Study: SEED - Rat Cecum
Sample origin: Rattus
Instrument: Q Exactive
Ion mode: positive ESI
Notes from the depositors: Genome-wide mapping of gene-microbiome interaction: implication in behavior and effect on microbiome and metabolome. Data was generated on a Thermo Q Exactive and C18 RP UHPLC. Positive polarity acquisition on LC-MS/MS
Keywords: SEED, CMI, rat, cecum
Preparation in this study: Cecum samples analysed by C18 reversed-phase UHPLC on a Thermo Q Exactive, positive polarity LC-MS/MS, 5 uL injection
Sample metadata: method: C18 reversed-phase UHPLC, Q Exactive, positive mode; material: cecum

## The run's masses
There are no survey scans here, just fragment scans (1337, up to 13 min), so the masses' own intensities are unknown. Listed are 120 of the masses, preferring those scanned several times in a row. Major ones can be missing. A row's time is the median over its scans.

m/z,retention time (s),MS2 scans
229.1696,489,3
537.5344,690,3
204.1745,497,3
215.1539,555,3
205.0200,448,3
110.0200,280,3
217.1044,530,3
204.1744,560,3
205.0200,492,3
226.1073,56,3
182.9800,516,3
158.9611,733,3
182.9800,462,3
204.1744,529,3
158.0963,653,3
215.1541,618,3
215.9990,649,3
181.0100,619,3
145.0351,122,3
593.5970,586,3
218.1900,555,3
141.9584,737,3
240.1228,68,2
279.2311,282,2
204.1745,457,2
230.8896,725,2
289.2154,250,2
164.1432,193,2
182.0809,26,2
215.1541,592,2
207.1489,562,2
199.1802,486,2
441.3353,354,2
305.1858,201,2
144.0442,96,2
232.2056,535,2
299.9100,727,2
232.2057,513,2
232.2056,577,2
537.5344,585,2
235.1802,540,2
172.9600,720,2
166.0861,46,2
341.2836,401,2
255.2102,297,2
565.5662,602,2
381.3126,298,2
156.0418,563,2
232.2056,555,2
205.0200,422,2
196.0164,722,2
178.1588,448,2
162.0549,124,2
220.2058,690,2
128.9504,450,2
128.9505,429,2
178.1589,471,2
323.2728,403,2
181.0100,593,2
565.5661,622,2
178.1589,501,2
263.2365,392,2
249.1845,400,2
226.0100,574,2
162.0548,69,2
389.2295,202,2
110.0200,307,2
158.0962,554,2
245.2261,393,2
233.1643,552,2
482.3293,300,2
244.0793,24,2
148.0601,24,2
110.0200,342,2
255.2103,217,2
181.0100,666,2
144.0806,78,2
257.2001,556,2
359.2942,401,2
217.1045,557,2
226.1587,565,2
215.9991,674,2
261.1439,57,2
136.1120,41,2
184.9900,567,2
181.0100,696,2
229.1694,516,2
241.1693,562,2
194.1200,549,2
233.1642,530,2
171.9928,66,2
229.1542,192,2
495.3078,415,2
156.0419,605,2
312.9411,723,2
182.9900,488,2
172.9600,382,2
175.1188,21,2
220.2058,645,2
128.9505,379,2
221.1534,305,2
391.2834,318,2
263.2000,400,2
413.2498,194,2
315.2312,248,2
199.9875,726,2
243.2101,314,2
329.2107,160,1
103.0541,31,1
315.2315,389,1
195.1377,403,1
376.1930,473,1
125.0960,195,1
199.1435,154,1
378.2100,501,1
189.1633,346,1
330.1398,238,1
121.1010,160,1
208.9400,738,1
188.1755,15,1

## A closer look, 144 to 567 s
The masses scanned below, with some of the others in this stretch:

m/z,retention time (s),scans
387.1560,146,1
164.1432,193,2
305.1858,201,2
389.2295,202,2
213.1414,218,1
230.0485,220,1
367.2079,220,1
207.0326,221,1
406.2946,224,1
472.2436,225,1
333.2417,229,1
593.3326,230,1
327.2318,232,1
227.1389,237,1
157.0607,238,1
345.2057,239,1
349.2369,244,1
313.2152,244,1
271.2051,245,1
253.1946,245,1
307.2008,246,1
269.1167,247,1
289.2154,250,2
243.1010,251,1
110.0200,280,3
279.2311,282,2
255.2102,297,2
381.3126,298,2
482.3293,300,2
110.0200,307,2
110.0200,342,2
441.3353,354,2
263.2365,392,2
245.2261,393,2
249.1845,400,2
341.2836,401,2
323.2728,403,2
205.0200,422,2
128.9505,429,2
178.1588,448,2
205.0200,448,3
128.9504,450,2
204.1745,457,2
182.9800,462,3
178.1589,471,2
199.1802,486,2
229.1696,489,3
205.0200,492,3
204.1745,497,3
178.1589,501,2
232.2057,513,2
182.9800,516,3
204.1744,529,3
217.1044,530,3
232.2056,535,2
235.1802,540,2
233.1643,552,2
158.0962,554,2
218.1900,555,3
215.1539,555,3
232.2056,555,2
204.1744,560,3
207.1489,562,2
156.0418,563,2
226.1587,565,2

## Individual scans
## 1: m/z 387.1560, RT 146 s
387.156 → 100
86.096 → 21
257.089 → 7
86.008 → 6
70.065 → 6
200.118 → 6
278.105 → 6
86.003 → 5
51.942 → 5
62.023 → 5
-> Fragments with one fitting formula: 86.096 C5H12N+, 70.065 C4H8N+. Possible markers: 86.096 (leucine or isoleucine immonium), 70.065 (proline immonium). Formula: undetermined. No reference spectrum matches.

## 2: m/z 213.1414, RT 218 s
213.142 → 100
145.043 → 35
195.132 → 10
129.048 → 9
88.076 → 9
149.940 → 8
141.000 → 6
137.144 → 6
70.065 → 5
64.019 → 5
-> Likely inorganic or metal-containing ion. This scan alone may not settle the call. Confidence 0.78.

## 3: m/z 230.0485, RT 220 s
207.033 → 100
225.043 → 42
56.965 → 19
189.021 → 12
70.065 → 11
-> Likely siloxane background ion. Confidence 0.95.

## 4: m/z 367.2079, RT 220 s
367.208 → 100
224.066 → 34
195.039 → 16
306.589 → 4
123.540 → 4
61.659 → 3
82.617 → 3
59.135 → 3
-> Best ion formula, uncertain: C18H32NaO6+. This scan alone may not settle the call. Confidence 0.76.

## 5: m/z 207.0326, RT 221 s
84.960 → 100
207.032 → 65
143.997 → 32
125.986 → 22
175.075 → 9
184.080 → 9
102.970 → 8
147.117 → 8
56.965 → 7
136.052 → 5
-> Likely inorganic or metal-containing ion. Confidence 0.80.

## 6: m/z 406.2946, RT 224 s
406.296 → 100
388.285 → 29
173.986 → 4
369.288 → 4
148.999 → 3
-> Best ion formula, uncertain: C24H40NO4+. Confidence 0.90.
Peak formulas, by exact mass:
  388.285: C24H38NO3+ loss of H2O
  406.296: C24H40NO4+ precursor

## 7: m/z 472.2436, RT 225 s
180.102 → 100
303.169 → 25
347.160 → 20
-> Ranked ion formulas (unconfirmed): C25H34N3O6+ 0.54. Top candidate: [M+H]+ of C25H33N3O6. Assuming C25H34N3O6+: fragment formulas: 347.160 C18H23N2O5+, 303.169 C17H23N2O3+, 180.102 C10H14NO2+. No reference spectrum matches.

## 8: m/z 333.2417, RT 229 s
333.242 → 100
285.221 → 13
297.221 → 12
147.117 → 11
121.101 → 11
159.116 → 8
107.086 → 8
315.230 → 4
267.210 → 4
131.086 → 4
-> Composition C21H33O3+; not identified further. Confidence 1.00. Likely class: Steroids and steroid derivatives.
Peak formulas, by exact mass:
  107.086: C8H11+
  121.101: C9H13+
  131.086: C10H11+
  147.117: C11H15+
  159.116: C12H15+
  267.210: C20H27+
  285.221: C20H29O+ loss of CH4O2
  297.221: C21H29O+ loss of 2 H2O
  315.230: C21H31O2+ loss of H2O
  333.242: C21H33O3+ precursor

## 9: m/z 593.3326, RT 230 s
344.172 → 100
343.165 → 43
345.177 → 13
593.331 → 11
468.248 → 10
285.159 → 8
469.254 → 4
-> Likely formula C33H44N4O6 ([M+H]+, ion C33H45N4O6+). Confidence 0.74. Likely class: Tetrapyrroles and derivatives.
Peak formulas, by exact mass:
  285.159: C17H21N2O2+
  343.165: C19H23N2O4+
  344.172: C19H24N2O4+•
  468.248: C26H34N3O5+
  593.331: C33H45N4O6+ precursor
Structure candidates for C33H44N4O6 [M+H]+, most likely first:
  CCC1=C(C)C(Cc2[nH]c(C=C3N=C(CC4NC(=O)C(C)C4CC)C(C)=C3CCC(=O)O)c(CCC(=O)O)c2C)NC1=O (in silico), p=0.16
  not listed, p=0.84

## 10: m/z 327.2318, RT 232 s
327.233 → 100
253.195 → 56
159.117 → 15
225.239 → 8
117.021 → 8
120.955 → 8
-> Composition C22H31O2+; not identified further. Confidence 1.00.
Peak formulas, by exact mass:
  159.117: C12H15+
  253.195: C19H25+ loss of C3H6O2
  327.233: C22H31O2+ precursor

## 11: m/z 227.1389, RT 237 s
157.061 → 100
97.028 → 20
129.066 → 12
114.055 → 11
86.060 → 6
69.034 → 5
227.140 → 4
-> Likely formula C11H18N2O3 ([M+H]+, ion C11H19N2O3+). Confidence 0.98. Likely class: Azolidines.
Peak formulas, by exact mass:
  69.034: C4H5O+
  86.060: C4H8NO+
  97.028: C5H5O2+
  114.055: C5H8NO2+
  129.066: C5H9N2O2+ loss of C6H10O
  157.061: C6H9N2O3+ loss of C5H10
  227.140: C11H19N2O3+ precursor

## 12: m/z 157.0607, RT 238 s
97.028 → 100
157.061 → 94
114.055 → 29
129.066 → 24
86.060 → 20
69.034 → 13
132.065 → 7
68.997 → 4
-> Composition C6H9N2O3+; not identified further. Confidence 1.00. Likely class: Diazines. Possibly formed in the source.
Peak formulas, by exact mass:
  68.997: C3HO2+ loss of C3H8N2O
  69.034: C4H5O+ loss of C2H4N2O2
  86.060: C4H8NO+ loss of C2HNO2
  97.028: C5H5O2+ loss of CH4N2O
  114.055: C5H8NO2+ loss of HNCO
  129.066: C5H9N2O2+ loss of CO
  157.061: C6H9N2O3+ precursor

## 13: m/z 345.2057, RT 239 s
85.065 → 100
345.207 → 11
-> Composition C21H29O4+; not identified further. Confidence 0.99.
Peak formulas, by exact mass:
  85.065: C5H9O+
  345.207: C21H29O4+ precursor

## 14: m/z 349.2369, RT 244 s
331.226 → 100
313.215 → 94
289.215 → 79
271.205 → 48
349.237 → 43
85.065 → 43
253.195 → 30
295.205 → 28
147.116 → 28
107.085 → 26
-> Likely formula C21H32O4 ([M+H]+, ion C21H33O4+). Confidence 0.94. Likely class: Steroids and steroid derivatives.
Peak formulas, by exact mass:
  85.065: C5H9O+
  107.085: C8H11+
  147.116: C11H15+
  253.195: C19H25+
  271.205: C19H27O+ loss of C2H6O3
  289.215: C19H29O2+ loss of C2H4O2
  295.205: C21H27O+ loss of 3 H2O
  313.215: C21H29O2+ loss of 2 H2O
  331.226: C21H31O3+ loss of H2O
  349.237: C21H33O4+ precursor
Structure candidates for C21H32O4 [M+H]+, most likely first:
  CC(=O)C1(O)CCC2C3CCC4CC(O)CCC4(C)C3C(=O)CC21C, p=0.35
  CC(=O)C1CCC2C3CCC4CC(O)C(O)CC4(C)C3C(=O)CC12C, p=0.09
  Alfadolone, CC12CC(=O)C3C(CCC4CC(O)CCC43C)C1CCC2C(=O)CO, p=0.08
  CC(=O)C1CCC2C3CCC4CC(=O)C(O)(O)CC4(C)C3CCC12C, p=0.04
  CC(=O)C1CCC2C3CCC4CC5(O)CCC4(C)C3(O5)C(O)CC12C, p=0.03
  not listed, p=0.41

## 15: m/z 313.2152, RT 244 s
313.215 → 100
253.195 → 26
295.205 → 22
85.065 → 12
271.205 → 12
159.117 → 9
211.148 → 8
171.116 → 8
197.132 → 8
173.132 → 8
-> Appears at about the same time as scan 14, and together they fit one molecule, C21H32O4, as [M+H]+ there and [M+H-2H2O]+ here. So this ion is probably C21H29O2+.
Peak formulas, by exact mass:
  85.065: C5H9O+
  159.117: C12H15+
  171.116: C13H15+
  173.132: C13H17+
  197.132: C15H17+
  211.148: C16H19+
  253.195: C19H25+ loss of C2H4O2
  271.205: C19H27O+ loss of C2H2O
  295.205: C21H27O+ loss of H2O
  313.215: C21H29O2+ precursor

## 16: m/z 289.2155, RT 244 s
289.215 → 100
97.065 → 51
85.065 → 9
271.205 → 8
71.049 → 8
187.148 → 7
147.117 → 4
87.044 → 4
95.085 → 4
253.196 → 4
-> Composition C19H29O2+; not identified further. Confidence 1.00.
Peak formulas, by exact mass:
  71.049: C4H7O+
  85.065: C5H9O+
  87.044: C4H7O2+
  95.085: C7H11+
  97.065: C6H9O+
  147.117: C11H15+
  187.148: C14H19+
  253.196: C19H25+ loss of 2 H2O
  271.205: C19H27O+ loss of H2O
  289.215: C19H29O2+ precursor

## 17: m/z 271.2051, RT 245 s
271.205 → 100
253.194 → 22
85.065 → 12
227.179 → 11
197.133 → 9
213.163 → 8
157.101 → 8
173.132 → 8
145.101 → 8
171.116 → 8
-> Composition C19H27O+; not identified further. Confidence 1.00. Likely class: Steroids and steroid derivatives.
Peak formulas, by exact mass:
  85.065: C5H9O+
  145.101: C11H13+
  157.101: C12H13+
  171.116: C13H15+
  173.132: C13H17+ loss of C6H10O
  197.133: C15H17+ loss of C4H10O
  213.163: C16H21+ loss of C3H6O
  227.179: C17H23+ loss of C2H4O
  253.194: C19H25+ loss of H2O
  271.205: C19H27O+ precursor

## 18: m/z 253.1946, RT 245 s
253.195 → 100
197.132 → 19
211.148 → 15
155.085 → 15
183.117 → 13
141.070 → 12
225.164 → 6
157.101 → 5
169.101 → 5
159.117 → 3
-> Composition C19H25+; not identified further. Confidence 1.00.
Peak formulas, by exact mass:
  141.070: C11H9+
  155.085: C12H11+ loss of C7H14
  157.101: C12H13+ loss of C7H12
  159.117: C12H15+ loss of C7H10
  169.101: C13H13+ loss of C6H12
  183.117: C14H15+ loss of C5H10
  197.132: C15H17+ loss of C4H8
  211.148: C16H19+ loss of C3H6
  225.164: C17H21+ loss of C2H4
  253.195: C19H25+ precursor

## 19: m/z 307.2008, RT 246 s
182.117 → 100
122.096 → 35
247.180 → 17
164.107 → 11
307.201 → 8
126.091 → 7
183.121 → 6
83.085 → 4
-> Best ion formula, uncertain: C17H27N2O3+. Confidence 0.51.
Peak formulas, by exact mass:
  83.085: C6H11+
  122.096: C8H12N+
  126.091: C7H12NO+
  164.107: C10H14NO+
  182.117: C10H16NO2+
  247.180: C15H23N2O+ loss of C2H4O2
  307.201: C17H27N2O3+ precursor

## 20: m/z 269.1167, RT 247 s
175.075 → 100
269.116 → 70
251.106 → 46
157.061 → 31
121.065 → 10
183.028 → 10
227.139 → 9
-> Composition C17H17O3+; not identified further. Confidence 1.00.
Peak formulas, by exact mass:
  121.065: C8H9O+
  175.075: C11H11O2+ loss of C6H6O
  251.106: C17H15O2+ loss of H2O
  269.116: C17H17O3+ precursor

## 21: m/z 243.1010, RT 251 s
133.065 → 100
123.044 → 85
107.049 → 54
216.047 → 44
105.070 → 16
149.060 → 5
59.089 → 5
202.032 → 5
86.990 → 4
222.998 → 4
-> Equol, C15H14O3, [M+H]+, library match (level 2). SMILES Oc1ccc(C2COc3cc(O)ccc3C2)cc1. Compound class: Isoflavonoids.
Peak formulas, by exact mass:
  105.070: C8H9+
  107.049: C7H7O+ hydroxybenzyl
  123.044: C7H7O2+
  133.065: C9H9O+
  149.060: C9H9O2+ (piece *C1COc2cc(O)ccc2C1)

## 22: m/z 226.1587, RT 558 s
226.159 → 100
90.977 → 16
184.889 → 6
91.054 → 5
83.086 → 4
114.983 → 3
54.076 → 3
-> Composition C16H20N+; not identified further. This scan alone may not settle the call.

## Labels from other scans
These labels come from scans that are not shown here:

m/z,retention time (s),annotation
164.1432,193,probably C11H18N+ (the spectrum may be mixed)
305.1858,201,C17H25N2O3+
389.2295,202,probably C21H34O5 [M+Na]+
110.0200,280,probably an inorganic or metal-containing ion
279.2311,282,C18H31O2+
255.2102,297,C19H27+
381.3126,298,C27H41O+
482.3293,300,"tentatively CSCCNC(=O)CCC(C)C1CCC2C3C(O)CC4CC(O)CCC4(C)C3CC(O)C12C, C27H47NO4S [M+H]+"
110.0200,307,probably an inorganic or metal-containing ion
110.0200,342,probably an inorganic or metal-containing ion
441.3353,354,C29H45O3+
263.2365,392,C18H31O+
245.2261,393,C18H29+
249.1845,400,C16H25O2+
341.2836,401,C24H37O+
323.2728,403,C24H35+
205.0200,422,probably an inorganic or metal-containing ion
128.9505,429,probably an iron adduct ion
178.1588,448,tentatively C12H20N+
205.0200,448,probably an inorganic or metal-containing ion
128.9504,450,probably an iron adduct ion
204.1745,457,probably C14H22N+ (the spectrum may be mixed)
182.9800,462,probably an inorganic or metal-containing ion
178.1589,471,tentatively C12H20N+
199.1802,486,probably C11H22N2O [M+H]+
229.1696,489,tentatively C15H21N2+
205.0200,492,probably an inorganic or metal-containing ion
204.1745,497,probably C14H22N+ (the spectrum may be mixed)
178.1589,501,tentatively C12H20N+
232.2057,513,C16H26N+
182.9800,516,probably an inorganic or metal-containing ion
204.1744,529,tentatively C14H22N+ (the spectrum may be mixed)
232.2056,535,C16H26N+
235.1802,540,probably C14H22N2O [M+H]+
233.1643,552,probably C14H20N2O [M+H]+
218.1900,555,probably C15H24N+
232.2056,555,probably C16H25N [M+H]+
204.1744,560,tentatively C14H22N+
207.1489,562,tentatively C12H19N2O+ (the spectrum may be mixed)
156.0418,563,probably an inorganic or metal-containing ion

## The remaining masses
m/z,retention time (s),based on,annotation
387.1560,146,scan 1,not assigned
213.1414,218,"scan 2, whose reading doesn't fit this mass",not assigned
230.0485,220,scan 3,probably a siloxane background ion
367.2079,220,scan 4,tentatively C18H32NaO6+
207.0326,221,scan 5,probably an inorganic or metal-containing ion
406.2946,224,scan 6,tentatively C24H40NO4+
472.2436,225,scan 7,not assigned
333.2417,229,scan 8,C21H33O3+
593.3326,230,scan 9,probably C33H44N4O6 [M+H]+
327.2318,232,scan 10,C22H31O2+
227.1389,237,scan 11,probably C11H18N2O3 [M+H]+
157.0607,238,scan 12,C6H9N2O3+
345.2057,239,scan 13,C21H29O4+
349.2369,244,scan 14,probably C21H32O4 [M+H]+
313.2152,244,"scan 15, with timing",probably [M+H-2H2O]+ of the molecule that gives 349.2369 (C21H32O4)
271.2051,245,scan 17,C19H27O+
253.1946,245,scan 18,C19H25+
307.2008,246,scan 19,tentatively C17H27N2O3+
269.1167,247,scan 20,C17H17O3+
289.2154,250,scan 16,C19H29O2+
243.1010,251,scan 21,"putatively Equol, C15H14O3 [M+H]+"
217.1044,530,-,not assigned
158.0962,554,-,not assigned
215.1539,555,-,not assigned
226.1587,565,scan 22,probably C16H20N+

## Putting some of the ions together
- At 244 s, 2 masses probably come from one molecule, C21H32O4: 349.2369 [M+H]+ and 313.2152 [M+H-2H2O]+.